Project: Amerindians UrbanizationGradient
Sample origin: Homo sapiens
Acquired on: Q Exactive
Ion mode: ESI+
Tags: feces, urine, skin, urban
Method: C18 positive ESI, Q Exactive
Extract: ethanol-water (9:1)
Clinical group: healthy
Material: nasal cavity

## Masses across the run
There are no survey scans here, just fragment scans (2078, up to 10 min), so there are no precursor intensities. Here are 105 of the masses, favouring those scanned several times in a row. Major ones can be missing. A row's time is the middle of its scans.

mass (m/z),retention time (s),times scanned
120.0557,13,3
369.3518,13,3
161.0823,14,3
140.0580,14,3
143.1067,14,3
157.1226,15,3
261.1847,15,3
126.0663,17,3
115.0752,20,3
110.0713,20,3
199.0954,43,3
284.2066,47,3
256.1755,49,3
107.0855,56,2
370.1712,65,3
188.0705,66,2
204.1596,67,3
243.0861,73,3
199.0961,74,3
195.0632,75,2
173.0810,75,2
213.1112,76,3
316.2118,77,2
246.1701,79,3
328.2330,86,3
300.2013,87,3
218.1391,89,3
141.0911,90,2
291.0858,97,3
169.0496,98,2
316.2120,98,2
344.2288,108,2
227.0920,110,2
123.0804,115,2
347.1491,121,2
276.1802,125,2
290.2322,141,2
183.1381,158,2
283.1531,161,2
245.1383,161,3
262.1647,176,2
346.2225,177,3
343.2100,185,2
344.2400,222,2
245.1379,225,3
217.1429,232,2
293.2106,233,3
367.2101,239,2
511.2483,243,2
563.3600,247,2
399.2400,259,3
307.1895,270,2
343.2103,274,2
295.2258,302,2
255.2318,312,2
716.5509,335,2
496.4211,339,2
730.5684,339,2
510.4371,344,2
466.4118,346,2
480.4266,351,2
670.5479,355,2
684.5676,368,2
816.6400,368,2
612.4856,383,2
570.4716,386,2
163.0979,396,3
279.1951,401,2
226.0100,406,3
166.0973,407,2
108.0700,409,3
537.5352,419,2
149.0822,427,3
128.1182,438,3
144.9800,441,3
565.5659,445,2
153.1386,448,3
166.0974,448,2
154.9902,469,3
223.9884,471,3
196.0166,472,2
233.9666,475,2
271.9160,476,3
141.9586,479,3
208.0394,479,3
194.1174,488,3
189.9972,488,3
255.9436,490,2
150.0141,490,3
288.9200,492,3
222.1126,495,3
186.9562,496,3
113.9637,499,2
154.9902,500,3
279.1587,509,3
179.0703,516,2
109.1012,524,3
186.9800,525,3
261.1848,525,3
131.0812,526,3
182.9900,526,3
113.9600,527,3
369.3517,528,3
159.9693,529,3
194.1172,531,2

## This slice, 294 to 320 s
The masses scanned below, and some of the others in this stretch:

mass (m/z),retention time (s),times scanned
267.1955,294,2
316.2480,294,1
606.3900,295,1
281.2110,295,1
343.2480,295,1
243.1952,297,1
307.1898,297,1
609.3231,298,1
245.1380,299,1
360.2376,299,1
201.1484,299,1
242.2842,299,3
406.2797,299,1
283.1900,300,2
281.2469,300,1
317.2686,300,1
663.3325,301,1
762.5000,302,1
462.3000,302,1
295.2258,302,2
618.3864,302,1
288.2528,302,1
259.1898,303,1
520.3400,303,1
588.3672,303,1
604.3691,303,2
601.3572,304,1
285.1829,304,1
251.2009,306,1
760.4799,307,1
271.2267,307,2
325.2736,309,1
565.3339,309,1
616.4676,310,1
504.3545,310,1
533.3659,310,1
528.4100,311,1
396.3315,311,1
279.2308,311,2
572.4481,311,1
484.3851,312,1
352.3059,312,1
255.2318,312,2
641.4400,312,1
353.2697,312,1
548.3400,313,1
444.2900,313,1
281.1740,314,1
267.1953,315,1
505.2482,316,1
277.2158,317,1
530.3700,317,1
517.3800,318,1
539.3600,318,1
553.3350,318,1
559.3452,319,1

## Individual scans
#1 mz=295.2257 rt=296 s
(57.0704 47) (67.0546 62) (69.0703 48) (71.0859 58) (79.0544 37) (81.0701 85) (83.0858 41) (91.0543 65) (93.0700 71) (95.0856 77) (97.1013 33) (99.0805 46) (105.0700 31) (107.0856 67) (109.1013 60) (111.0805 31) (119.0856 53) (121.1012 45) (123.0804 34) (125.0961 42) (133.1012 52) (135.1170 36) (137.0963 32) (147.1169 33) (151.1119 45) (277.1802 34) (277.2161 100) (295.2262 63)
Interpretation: Composition C18H31O3+; not identified further.
Annotated peaks:
  57.0704 C4H9+
  67.0546 C5H7+
  69.0703 C5H9+
  71.0859 C5H11+
  79.0544 C6H7+
  81.0701 C6H9+
  83.0858 C6H11+
  91.0543 C7H7+
  93.0700 C7H9+
  95.0856 C7H11+
  97.1013 C7H13+
  99.0805 C6H11O+
  105.0700 C8H9+
  107.0856 C8H11+
  109.1013 C8H13+
  111.0805 C7H11O+
  119.0856 C9H11+
  133.1012 C10H13+
  135.1170 C10H15+
  137.0963 C9H13O+
  147.1169 C11H15+
  151.1119 C10H15O+
  277.2161 C18H29O2+ (H2O lost)
  295.2262 precursor

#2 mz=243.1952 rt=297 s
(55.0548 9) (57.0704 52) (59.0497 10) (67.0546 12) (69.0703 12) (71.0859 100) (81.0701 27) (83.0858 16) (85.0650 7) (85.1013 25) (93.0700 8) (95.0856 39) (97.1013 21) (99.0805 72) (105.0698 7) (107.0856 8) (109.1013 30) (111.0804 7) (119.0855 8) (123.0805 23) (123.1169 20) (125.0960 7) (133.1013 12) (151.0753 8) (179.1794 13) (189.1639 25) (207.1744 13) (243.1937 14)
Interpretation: Level 3: related to the [M+H-H2O]+ ion of 9,10-Dihydroxystearic acid, CCCCCCCCC(O)C(O)CCCCCCCC(=O)O, with -C4H8 (-56.0626 Da). Ion formula C14H27O3+. Treat the relationship as a lead only.
Annotated peaks:
  55.0548 C4H7+
  57.0704 C4H9+
  67.0546 C5H7+
  69.0703 C5H9+
  71.0859 C5H11+
  81.0701 C6H9+
  83.0858 C6H11+
  85.0650 C5H9O+
  85.1013 C6H13+
  95.0856 C7H11+
  97.1013 C7H13+
  99.0805 C6H11O+
  109.1013 C8H13+
  123.1169 C9H15+
  133.1013 C10H13+
  189.1639 C14H21+ (3 H2O lost)
  207.1744 C14H23O+ (2 H2O lost)
  243.1937 precursor

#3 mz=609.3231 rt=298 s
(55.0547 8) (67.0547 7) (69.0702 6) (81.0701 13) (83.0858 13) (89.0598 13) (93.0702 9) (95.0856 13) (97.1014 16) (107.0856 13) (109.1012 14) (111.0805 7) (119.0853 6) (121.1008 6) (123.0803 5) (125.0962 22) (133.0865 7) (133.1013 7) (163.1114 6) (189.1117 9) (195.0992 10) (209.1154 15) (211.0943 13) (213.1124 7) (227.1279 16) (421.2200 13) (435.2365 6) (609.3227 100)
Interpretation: C30H50NaO11+; most likely C30H50O11 as [M+Na]+. No structure assigned. Another ion of the same compound would help confirm this.
Annotated peaks:
  55.0547 C4H7+
  67.0547 C5H7+
  69.0702 C5H9+
  81.0701 C6H9+
  83.0858 C6H11+
  89.0598 C4H9O2+
  93.0702 C7H9+
  95.0856 C7H11+
  97.1014 C7H13+
  107.0856 C8H11+
  109.1012 C8H13+
  111.0805 C7H11O+
  119.0853 C9H11+
  133.0865 C6H13O3+
  133.1013 C10H13+
  163.1114 C11H15O+
  189.1117 C9H17O4+
  195.0992 C9H16NaO3+
  209.1154 C10H18NaO3+
  211.0943 C9H16NaO4+
  213.1124 C11H17O4+
  227.1279 C12H19O4+
  609.3227 precursor

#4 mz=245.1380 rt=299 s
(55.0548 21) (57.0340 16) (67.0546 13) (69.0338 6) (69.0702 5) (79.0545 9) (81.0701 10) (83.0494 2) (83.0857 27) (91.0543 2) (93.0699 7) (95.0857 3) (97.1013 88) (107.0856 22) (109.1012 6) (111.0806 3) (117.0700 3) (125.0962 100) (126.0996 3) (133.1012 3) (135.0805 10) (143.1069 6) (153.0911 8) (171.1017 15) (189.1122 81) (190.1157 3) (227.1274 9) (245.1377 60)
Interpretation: Composition C12H21O5+; not identified further.
Annotated peaks:
  55.0548 C4H7+
  57.0340 C3H5O+
  67.0546 C5H7+
  69.0338 C4H5O+
  69.0702 C5H9+
  79.0545 C6H7+
  81.0701 C6H9+
  83.0857 C6H11+
  93.0699 C7H9+
  97.1013 C7H13+
  107.0856 C8H11+
  109.1012 C8H13+
  135.0805 C9H11O+
  143.1069 C8H15O2+
  153.0911 C9H13O2+ (C3H8O3 lost)
  171.1017 C9H15O3+ (C3H6O2 lost)
  189.1122 C9H17O4+ (C3H4O lost)
  227.1274 C12H19O4+ (H2O lost)
  245.1377 precursor

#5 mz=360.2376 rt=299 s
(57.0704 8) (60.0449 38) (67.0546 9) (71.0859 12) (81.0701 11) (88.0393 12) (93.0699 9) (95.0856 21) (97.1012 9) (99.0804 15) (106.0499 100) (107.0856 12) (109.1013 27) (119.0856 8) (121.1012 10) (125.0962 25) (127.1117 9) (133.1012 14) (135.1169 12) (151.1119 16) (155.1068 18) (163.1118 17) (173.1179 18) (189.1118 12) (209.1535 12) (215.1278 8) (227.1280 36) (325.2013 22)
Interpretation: Composition C18H34NO6+; not identified further.
Annotated peaks:
  57.0704 C4H9+
  60.0449 C2H6NO+
  67.0546 C5H7+
  71.0859 C5H11+
  81.0701 C6H9+
  88.0393 C3H6NO2+
  93.0699 C7H9+
  95.0856 C7H11+
  97.1012 C7H13+
  99.0804 C6H11O+
  106.0499 C3H8NO3+
  107.0856 C8H11+
  109.1013 C8H13+
  119.0856 C9H11+
  127.1117 C8H15O+
  133.1012 C10H13+
  135.1169 C10H15+
  151.1119 C10H15O+
  155.1068 C9H15O2+
  163.1118 C11H15O+
  173.1179 C9H17O3+
  189.1118 C9H17O4+
  209.1535 C13H21O2+
  215.1278 C11H19O4+
  227.1280 C12H19O4+
  325.2013 C18H29O5+ (H2O + NH3 lost)

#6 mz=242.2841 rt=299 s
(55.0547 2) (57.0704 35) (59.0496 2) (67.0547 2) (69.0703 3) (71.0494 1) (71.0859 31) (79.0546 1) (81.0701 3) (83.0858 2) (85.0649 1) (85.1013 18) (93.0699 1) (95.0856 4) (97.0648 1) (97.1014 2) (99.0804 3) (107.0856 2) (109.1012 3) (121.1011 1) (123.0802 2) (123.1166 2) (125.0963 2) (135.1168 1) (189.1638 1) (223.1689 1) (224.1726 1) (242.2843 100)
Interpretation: Composition C16H36N+; not identified further. Likely class: Organonitrogen compounds.
Annotated peaks:
  55.0547 C4H7+
  57.0704 C4H9+
  69.0703 C5H9+
  71.0859 C5H11+
  83.0858 C6H11+
  85.1013 C6H13+
  97.1014 C7H13+
  242.2843 precursor

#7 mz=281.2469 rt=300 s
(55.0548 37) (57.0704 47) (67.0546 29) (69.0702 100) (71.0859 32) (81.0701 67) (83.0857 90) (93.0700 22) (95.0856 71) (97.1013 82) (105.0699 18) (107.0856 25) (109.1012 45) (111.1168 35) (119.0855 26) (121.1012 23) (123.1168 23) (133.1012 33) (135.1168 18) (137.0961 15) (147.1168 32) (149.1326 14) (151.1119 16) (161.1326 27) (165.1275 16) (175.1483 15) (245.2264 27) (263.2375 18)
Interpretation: Composition C18H33O2+; not identified further.
Annotated peaks:
  55.0548 C4H7+
  57.0704 C4H9+
  67.0546 C5H7+
  69.0702 C5H9+
  71.0859 C5H11+
  81.0701 C6H9+
  83.0857 C6H11+
  93.0700 C7H9+
  95.0856 C7H11+
  97.1013 C7H13+
  105.0699 C8H9+
  107.0856 C8H11+
  109.1012 C8H13+
  111.1168 C8H15+
  119.0855 C9H11+
  123.1168 C9H15+
  133.1012 C10H13+
  135.1168 C10H15+
  137.0961 C9H13O+
  147.1168 C11H15+
  149.1326 C11H17+
  151.1119 C10H15O+
  165.1275 C11H17O+
  245.2264 C18H29+ (2 H2O lost)
  263.2375 C18H31O+ (H2O lost)

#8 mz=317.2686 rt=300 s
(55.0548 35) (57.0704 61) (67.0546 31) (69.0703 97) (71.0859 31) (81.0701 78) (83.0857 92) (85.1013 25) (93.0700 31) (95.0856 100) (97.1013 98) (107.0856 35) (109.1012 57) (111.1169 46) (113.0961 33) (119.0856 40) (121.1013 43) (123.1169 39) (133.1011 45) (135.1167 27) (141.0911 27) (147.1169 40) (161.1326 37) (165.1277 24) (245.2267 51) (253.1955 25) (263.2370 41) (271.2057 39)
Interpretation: Likely 9,10-Dihydroxystearic acid, CCCCCCCCC(O)C(O)CCCCCCCC(=O)O or a close isomer (C18H36O4, [M+H]+).
Annotated peaks:
  55.0548 C4H7+
  57.0704 C4H9+
  67.0546 C5H7+
  69.0703 C5H9+
  71.0859 C5H11+
  81.0701 C6H9+
  83.0857 C6H11+
  85.1013 C6H13+
  93.0700 C7H9+
  95.0856 C7H11+
  97.1013 C7H13+
  107.0856 C8H11+
  109.1012 C8H13+
  111.1169 C8H15+
  113.0961 C7H13O+
  119.0856 C9H11+
  123.1169 C9H15+
  133.1011 C10H13+
  135.1167 C10H15+
  141.0911 C8H13O2+
  147.1169 C11H15+
  161.1326 C12H17+
  165.1277 C11H17O+
  245.2267 C18H29+
  263.2370 C18H31O+ (3 H2O lost)

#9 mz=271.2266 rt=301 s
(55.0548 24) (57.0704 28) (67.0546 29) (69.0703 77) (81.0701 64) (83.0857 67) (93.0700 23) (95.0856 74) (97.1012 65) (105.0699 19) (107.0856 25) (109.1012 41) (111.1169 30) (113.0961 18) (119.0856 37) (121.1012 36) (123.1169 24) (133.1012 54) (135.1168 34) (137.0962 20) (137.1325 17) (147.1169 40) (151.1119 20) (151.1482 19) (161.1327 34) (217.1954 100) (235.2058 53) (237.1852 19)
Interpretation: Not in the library, but it fragments like 16-hydroxypalmitic acid (O=C(O)CCCCCCCCCCCCCCCO) offset by -2.0157 = -H2. That gives C16H30O3 ([M+H]+). Suggests two fewer hydrogens (one more ring or double bond). The link is tentative.
Annotated peaks:
  55.0548 C4H7+
  57.0704 C4H9+
  67.0546 C5H7+
  69.0703 C5H9+
  81.0701 C6H9+
  83.0857 C6H11+
  93.0700 C7H9+
  95.0856 C7H11+
  97.1012 C7H13+
  105.0699 C8H9+
  107.0856 C8H11+
  109.1012 C8H13+
  111.1169 C8H15+
  119.0856 C9H11+
  123.1169 C9H15+
  133.1012 C10H13+
  135.1168 C10H15+
  137.0962 C9H13O+
  137.1325 C10H17+
  147.1169 C11H15+
  217.1954 C16H25+ (3 H2O lost)
  235.2058 C16H27O+ (2 H2O lost)

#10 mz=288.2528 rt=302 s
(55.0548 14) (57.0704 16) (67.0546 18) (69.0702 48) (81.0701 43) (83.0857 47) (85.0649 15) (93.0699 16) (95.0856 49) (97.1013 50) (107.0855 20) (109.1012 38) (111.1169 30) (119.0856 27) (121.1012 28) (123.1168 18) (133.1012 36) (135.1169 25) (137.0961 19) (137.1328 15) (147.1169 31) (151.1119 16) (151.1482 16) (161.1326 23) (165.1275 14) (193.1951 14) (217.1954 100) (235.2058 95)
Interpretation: Appears at about the same time as scan 9, and together they fit one molecule, C16H30O3, as [M+H]+ there and [M+NH4]+ here. That would make the ion C16H34NO3+.
Annotated peaks:
  55.0548 C4H7+
  57.0704 C4H9+
  67.0546 C5H7+
  69.0702 C5H9+
  81.0701 C6H9+
  83.0857 C6H11+
  93.0699 C7H9+
  95.0856 C7H11+
  97.1013 C7H13+
  107.0855 C8H11+
  109.1012 C8H13+
  119.0856 C9H11+
  123.1168 C9H15+
  133.1012 C10H13+
  135.1169 C10H15+
  137.0961 C9H13O+
  137.1328 C10H17+
  147.1169 C11H15+
  151.1119 C10H15O+
  217.1954 C16H25+
  235.2058 C16H27O+ (2 H2O + NH3 lost)

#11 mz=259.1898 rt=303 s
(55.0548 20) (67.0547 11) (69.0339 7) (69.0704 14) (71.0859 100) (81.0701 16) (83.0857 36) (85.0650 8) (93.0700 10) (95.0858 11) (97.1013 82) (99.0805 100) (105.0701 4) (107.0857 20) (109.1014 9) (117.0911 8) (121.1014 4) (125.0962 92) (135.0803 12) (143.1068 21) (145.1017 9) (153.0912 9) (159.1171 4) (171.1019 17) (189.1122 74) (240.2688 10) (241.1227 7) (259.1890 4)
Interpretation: C14H27O4+; most likely C14H26O4 as [M+H]+. No structure assigned.
Chance of each structure for C14H26O4 [M+H]+:
  9-(3-methylbutoxy)-9-oxononanoic acid, CC(C)CCOC(=O)CCCCCCCC(=O)O, p=0.34
  9-oxo-9-pentoxynonanoic acid, CCCCCOC(=O)CCCCCCCC(=O)O, p=0.14
  8-hexanoyloxyoctanoic acid, CCCCCC(=O)OCCCCCCCC(=O)O (in silico), p=0.04
  something else, p=0.48
Annotated peaks:
  55.0548 C4H7+
  67.0547 C5H7+
  69.0339 C4H5O+
  69.0704 C5H9+
  71.0859 C5H11+
  81.0701 C6H9+
  83.0857 C6H11+
  85.0650 C5H9O+
  93.0700 C7H9+
  95.0858 C7H11+
  97.1013 C7H13+
  99.0805 C6H11O+
  105.0701 C8H9+
  107.0857 C8H11+
  109.1014 C8H13+
  117.0911 C6H13O2+
  135.0803 C9H11O+
  143.1068 C8H15O2+
  145.1017 C11H13+
  159.1171 C12H15+
  171.1019 C9H15O3+ (C5H12O lost)
  189.1122 C9H17O4+ (C5H10 lost)
  259.1890 precursor

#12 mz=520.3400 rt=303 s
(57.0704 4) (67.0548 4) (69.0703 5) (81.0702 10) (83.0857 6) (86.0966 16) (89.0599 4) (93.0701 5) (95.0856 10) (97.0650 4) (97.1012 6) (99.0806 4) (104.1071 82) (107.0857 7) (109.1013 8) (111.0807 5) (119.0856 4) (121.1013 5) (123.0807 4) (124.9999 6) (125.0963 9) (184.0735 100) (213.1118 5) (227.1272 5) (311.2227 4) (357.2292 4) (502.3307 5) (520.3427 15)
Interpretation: Fragments are those of a lysophosphatidylcholine. Mass fits LPC 18:2, C26H50NO7P, as [M+H]+.
Annotated peaks:
  67.0548 C5H7+
  69.0703 C5H9+
  81.0702 C6H9+
  83.0857 C6H11+
  86.0966 C5H12N+
  93.0701 C7H9+
  95.0856 C7H11+
  97.0650 C6H9O+
  97.1012 C7H13+
  99.0806 C6H11O+
  104.1071 C5H14NO+
  107.0857 C8H11+
  109.1013 C8H13+
  111.0807 C7H11O+
  124.9999 C2H6O4P+
  184.0735 C5H15NO4P+
  213.1118 C11H17O4+
  227.1272 C12H19O4+
  311.2227 C18H31O4+
  502.3307 C26H49NO6P+ (H2O lost)
  520.3427 precursor

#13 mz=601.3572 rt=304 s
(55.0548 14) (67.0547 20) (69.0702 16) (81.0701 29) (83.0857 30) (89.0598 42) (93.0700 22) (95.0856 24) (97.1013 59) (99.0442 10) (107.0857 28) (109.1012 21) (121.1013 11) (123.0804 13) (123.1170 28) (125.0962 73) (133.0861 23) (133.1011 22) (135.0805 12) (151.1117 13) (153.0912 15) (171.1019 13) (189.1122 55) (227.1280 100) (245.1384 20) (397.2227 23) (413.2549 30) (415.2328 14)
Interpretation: Composition C31H53O11+; not identified further. Another ion of the same compound would help confirm this.
Annotated peaks:
  55.0548 C4H7+
  67.0547 C5H7+
  69.0702 C5H9+
  81.0701 C6H9+
  83.0857 C6H11+
  89.0598 C4H9O2+
  93.0700 C7H9+
  95.0856 C7H11+
  97.1013 C7H13+
  99.0442 C5H7O2+
  107.0857 C8H11+
  109.1012 C8H13+
  123.1170 C9H15+
  133.0861 C6H13O3+
  133.1011 C10H13+
  135.0805 C9H11O+
  151.1117 C10H15O+
  153.0912 C9H13O2+
  171.1019 C9H15O3+
  189.1122 C9H17O4+
  227.1280 C12H19O4+
  245.1384 C12H21O5+
  397.2227 C21H33O7+
  413.2549 C22H37O7+
  415.2328 C21H35O8+

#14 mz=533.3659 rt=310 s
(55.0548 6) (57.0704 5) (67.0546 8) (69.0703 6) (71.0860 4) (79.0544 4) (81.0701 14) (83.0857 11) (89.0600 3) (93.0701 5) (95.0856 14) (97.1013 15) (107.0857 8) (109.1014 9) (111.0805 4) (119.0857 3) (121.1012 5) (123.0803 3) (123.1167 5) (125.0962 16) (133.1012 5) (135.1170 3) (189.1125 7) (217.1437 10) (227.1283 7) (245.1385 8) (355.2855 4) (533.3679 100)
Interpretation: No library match. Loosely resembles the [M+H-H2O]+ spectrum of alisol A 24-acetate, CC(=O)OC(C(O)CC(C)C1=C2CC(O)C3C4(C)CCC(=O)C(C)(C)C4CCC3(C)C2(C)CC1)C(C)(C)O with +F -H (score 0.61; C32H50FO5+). Tentative formulas, best first: C32H53O4S+ 0.31. Small ions: 135.1170 C10H15+, 133.1012 C10H13+, 123.1167 C9H15+, 119.0857 C9H11+, 109.1014 C8H13+, 107.0857 C8H11+, 97.1013 C7H13+, 95.0856 C7H11+, 93.0701 C7H9+, 89.0600 C4H9O2+, 83.0857 C6H11+, 81.0701 C6H9+, 79.0544 C6H7+, 71.0860 C5H11+, 69.0703 C5H9+, 67.0546 C5H7+, 57.0704 C4H9+, 55.0548 C4H7+. Often a marker: 89.0600 (polyethylene glycol unit); isomers are possible.

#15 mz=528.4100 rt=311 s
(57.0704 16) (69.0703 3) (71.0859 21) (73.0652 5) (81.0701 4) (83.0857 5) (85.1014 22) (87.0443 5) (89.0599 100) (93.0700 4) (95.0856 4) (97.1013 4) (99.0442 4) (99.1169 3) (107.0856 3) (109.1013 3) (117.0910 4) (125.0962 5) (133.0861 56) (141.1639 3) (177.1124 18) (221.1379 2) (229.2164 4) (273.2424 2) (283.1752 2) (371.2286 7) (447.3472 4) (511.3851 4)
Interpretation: Tentatively CCCCCCCCCCOCCOCCOCCOCCOCCOCCOCCOCCO or a related isomer (C26H54O9, [M+NH4]+).
Annotated peaks:
  57.0704 C4H9+
  71.0859 C5H11+
  73.0652 C4H9O+
  83.0857 C6H11+
  85.1014 C6H13+
  87.0443 C4H7O2+
  89.0599 C4H9O2+
  117.0910 C6H13O2+
  133.0861 C6H13O3+
  177.1124 C8H17O4+
  371.2286 C16H35O9+

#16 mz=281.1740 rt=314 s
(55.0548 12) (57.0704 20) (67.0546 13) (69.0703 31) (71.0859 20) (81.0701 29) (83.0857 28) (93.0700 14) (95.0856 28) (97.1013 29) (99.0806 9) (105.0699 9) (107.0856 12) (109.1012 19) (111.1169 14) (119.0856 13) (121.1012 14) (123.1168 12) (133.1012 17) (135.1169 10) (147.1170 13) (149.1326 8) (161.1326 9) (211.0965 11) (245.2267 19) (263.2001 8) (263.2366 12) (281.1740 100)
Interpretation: Tentative composition C14H26NaO4+.
Annotated peaks:
  55.0548 C4H7+
  57.0704 C4H9+
  67.0546 C5H7+
  69.0703 C5H9+
  71.0859 C5H11+
  81.0701 C6H9+
  83.0857 C6H11+
  93.0700 C7H9+
  95.0856 C7H11+
  97.1013 C7H13+
  99.0806 C6H11O+
  105.0699 C8H9+
  107.0856 C8H11+
  109.1012 C8H13+
  111.1169 C8H15+
  119.0856 C9H11+
  123.1168 C9H15+
  133.1012 C10H13+
  135.1169 C10H15+
  147.1170 C11H15+
  149.1326 C11H17+
  161.1326 C12H17+
  281.1740 precursor

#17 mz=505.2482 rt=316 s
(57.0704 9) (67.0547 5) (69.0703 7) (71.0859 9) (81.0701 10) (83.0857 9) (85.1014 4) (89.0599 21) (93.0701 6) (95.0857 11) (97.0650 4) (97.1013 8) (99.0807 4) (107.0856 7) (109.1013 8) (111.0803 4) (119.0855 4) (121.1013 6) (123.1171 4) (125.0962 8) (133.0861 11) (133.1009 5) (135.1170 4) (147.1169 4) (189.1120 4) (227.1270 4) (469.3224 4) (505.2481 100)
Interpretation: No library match. Tentative formulas, best first: C24H43O7P2+ 0.31; C20H41O14+ 0.10. Small ions: 147.1169 C11H15+, 135.1170 C10H15+, 133.1009 C10H13+, 123.1171 C9H15+, 119.0855 C9H11+, 109.1013 C8H13+, 107.0856 C8H11+, 97.1013 C7H13+, 95.0857 C7H11+, 93.0701 C7H9+, 89.0599 C4H9O2+, 85.1014 C6H13+, 83.0857 C6H11+, 81.0701 C6H9+, 71.0859 C5H11+, 69.0703 C5H9+, 67.0547 C5H7+, 57.0704 C4H9+. Often a marker: 89.0599 (polyethylene glycol unit); isomers are possible.

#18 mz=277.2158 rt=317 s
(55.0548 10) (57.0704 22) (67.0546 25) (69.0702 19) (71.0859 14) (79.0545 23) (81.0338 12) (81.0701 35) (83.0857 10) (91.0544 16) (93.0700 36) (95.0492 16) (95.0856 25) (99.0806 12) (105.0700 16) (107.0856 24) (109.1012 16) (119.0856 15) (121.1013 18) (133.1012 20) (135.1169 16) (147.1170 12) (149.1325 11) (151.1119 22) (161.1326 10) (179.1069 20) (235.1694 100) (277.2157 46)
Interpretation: Tentative composition C16H30NaO2+. Another ion of the same compound would help confirm this.
Annotated peaks:
  55.0548 C4H7+
  57.0704 C4H9+
  67.0546 C5H7+
  69.0702 C5H9+
  71.0859 C5H11+
  79.0545 C6H7+
  81.0338 C5H5O+
  81.0701 C6H9+
  83.0857 C6H11+
  91.0544 C7H7+
  93.0700 C7H9+
  95.0492 C6H7O+
  95.0856 C7H11+
  99.0806 C6H11O+
  105.0700 C8H9+
  107.0856 C8H11+
  109.1012 C8H13+
  119.0856 C9H11+
  133.1012 C10H13+
  135.1169 C10H15+
  147.1170 C11H15+
  149.1325 C11H17+
  151.1119 C10H15O+
  277.2157 precursor

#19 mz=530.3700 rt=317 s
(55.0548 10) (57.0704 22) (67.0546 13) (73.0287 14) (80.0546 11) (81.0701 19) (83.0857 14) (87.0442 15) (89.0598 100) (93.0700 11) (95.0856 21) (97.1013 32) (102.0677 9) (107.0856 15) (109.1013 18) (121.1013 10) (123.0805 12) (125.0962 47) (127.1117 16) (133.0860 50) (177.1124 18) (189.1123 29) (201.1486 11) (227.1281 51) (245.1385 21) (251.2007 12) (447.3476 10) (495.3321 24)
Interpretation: Tentative composition C28H52NO8+. Another ion of the same compound would help confirm this.
Annotated peaks:
  55.0548 C4H7+
  57.0704 C4H9+
  67.0546 C5H7+
  73.0287 C3H5O2+
  81.0701 C6H9+
  83.0857 C6H11+
  87.0442 C4H7O2+
  93.0700 C7H9+
  95.0856 C7H11+
  97.1013 C7H13+
  107.0856 C8H11+
  109.1013 C8H13+
  127.1117 C8H15O+
  189.1123 C9H17O4+
  201.1486 C11H21O3+
  227.1281 C12H19O4+
  245.1385 C12H21O5+
  251.2007 C16H27O2+
  495.3321 C28H47O7+ (H2O + NH3 lost)

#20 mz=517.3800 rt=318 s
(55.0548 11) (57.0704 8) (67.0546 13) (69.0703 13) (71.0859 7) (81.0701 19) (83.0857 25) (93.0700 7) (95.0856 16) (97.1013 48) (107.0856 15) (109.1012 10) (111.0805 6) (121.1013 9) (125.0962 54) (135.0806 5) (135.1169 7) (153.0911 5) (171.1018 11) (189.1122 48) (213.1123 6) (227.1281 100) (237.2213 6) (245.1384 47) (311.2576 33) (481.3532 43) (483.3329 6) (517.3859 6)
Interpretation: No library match. Formula: undetermined. Small ions: 135.1169 C10H15+, 109.1012 C8H13+, 107.0856 C8H11+, 97.1013 C7H13+, 95.0856 C7H11+, 93.0700 C7H9+, 83.0857 C6H11+, 81.0701 C6H9+, 71.0859 C5H11+, 69.0703 C5H9+, 67.0546 C5H7+, 57.0704 C4H9+, 55.0548 C4H7+.

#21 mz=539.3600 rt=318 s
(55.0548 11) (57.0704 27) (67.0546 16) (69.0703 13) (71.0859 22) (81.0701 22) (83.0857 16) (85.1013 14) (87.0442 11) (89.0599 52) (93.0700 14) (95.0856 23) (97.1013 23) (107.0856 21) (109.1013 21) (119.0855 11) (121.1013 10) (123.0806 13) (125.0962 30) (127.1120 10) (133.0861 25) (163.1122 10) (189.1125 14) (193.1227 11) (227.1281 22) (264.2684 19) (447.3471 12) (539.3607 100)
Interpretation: Tentative composition C30H51O8+. A better scan would help confirm this.
Annotated peaks:
  55.0548 C4H7+
  57.0704 C4H9+
  67.0546 C5H7+
  69.0703 C5H9+
  71.0859 C5H11+
  81.0701 C6H9+
  83.0857 C6H11+
  85.1013 C6H13+
  87.0442 C4H7O2+
  93.0700 C7H9+
  95.0856 C7H11+
  97.1013 C7H13+
  107.0856 C8H11+
  109.1013 C8H13+
  119.0855 C9H11+
  127.1120 C8H15O+
  163.1122 C11H15O+
  189.1125 C9H17O4+
  193.1227 C12H17O2+
  227.1281 C12H19O4+
  447.3471 C28H47O4+ (C2H4O4 lost)
  539.3607 precursor

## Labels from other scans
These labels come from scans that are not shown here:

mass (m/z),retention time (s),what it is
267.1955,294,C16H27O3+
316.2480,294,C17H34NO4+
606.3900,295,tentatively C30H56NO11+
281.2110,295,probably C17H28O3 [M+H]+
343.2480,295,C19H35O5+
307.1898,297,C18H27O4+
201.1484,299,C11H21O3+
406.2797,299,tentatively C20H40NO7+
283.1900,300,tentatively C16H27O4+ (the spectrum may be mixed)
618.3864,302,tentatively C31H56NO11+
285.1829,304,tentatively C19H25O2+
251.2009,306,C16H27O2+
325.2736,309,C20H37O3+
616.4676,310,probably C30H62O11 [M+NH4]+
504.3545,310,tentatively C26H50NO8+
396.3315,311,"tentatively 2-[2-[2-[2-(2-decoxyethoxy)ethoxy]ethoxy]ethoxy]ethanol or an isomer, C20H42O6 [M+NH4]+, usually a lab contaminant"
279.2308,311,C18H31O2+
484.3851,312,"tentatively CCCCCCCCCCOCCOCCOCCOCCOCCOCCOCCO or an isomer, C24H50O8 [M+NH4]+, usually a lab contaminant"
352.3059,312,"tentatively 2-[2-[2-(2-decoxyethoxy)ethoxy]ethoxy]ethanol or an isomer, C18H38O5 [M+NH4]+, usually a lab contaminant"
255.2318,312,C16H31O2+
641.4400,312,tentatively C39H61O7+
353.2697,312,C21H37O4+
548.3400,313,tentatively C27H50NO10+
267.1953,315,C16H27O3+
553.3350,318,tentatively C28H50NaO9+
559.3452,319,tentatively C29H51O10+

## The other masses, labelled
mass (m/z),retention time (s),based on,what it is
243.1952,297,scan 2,C14H27O3+
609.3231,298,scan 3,probably C30H50O11 [M+Na]+
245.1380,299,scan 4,C12H21O5+
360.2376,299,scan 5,C18H34NO6+
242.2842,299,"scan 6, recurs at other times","C16H36N+ (perhaps background, or a peak's tail)"
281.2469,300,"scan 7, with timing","probably [M+H-2H2O]+ of the molecule that gives 317.2686 (likely 9,10-Dihydroxystearic acid or an isomer)"
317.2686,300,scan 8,"likely 9,10-Dihydroxystearic acid or an isomer, C18H36O4 [M+H]+"
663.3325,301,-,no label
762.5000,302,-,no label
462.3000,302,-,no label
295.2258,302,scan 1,C18H31O3+
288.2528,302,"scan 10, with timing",probably [M+NH4]+ of the molecule that gives 271.2267 (C16H30O3)
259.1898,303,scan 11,probably C14H26O4 [M+H]+
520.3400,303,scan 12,"LPC 18:2, C26H50NO7P [M+H]+"
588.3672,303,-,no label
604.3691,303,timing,probably [M+NH4]+ of the molecule that gives 609.3231 (C30H50O11)
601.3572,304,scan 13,probably C31H53O11+
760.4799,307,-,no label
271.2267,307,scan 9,probably C16H30O3 [M+H]+
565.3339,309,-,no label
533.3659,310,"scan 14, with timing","probably [M+Na]+ of the molecule that gives 528.4100 (tentatively CCCCCCCCCCOCCOCCOCCOCCOCCOCCOCCOCCO or an isomer), usually a lab contaminant"
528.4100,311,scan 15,"tentatively CCCCCCCCCCOCCOCCOCCOCCOCCOCCOCCOCCO or an isomer, C26H54O9 [M+NH4]+, usually a lab contaminant"
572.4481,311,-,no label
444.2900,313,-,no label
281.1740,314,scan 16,tentatively C14H26NaO4+
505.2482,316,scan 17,no label
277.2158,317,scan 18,tentatively C16H30NaO2+
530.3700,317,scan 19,tentatively C28H52NO8+
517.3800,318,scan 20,no label
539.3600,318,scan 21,tentatively C30H51O8+

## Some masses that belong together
- At 298 s, 2 masses probably come from one molecule, C30H50O11: 609.3231 [M+Na]+ and 604.3691 [M+NH4]+.
- At 300 s, 2 masses probably come from one molecule, likely 9,10-Dihydroxystearic acid or an isomer (C18H36O4): 317.2686 [M+H]+ and 281.2469 [M+H-2H2O]+.
- At 307 s, 2 masses probably come from one molecule, C16H30O3: 271.2267 [M+H]+ and 288.2528 [M+NH4]+.
- At 311 s, 2 masses probably come from one molecule, tentatively CCCCCCCCCCOCCOCCOCCOCCOCCOCCOCCOCCO or an isomer (C26H54O9), usually a lab contaminant: 528.4100 [M+NH4]+ and 533.3659 [M+Na]+.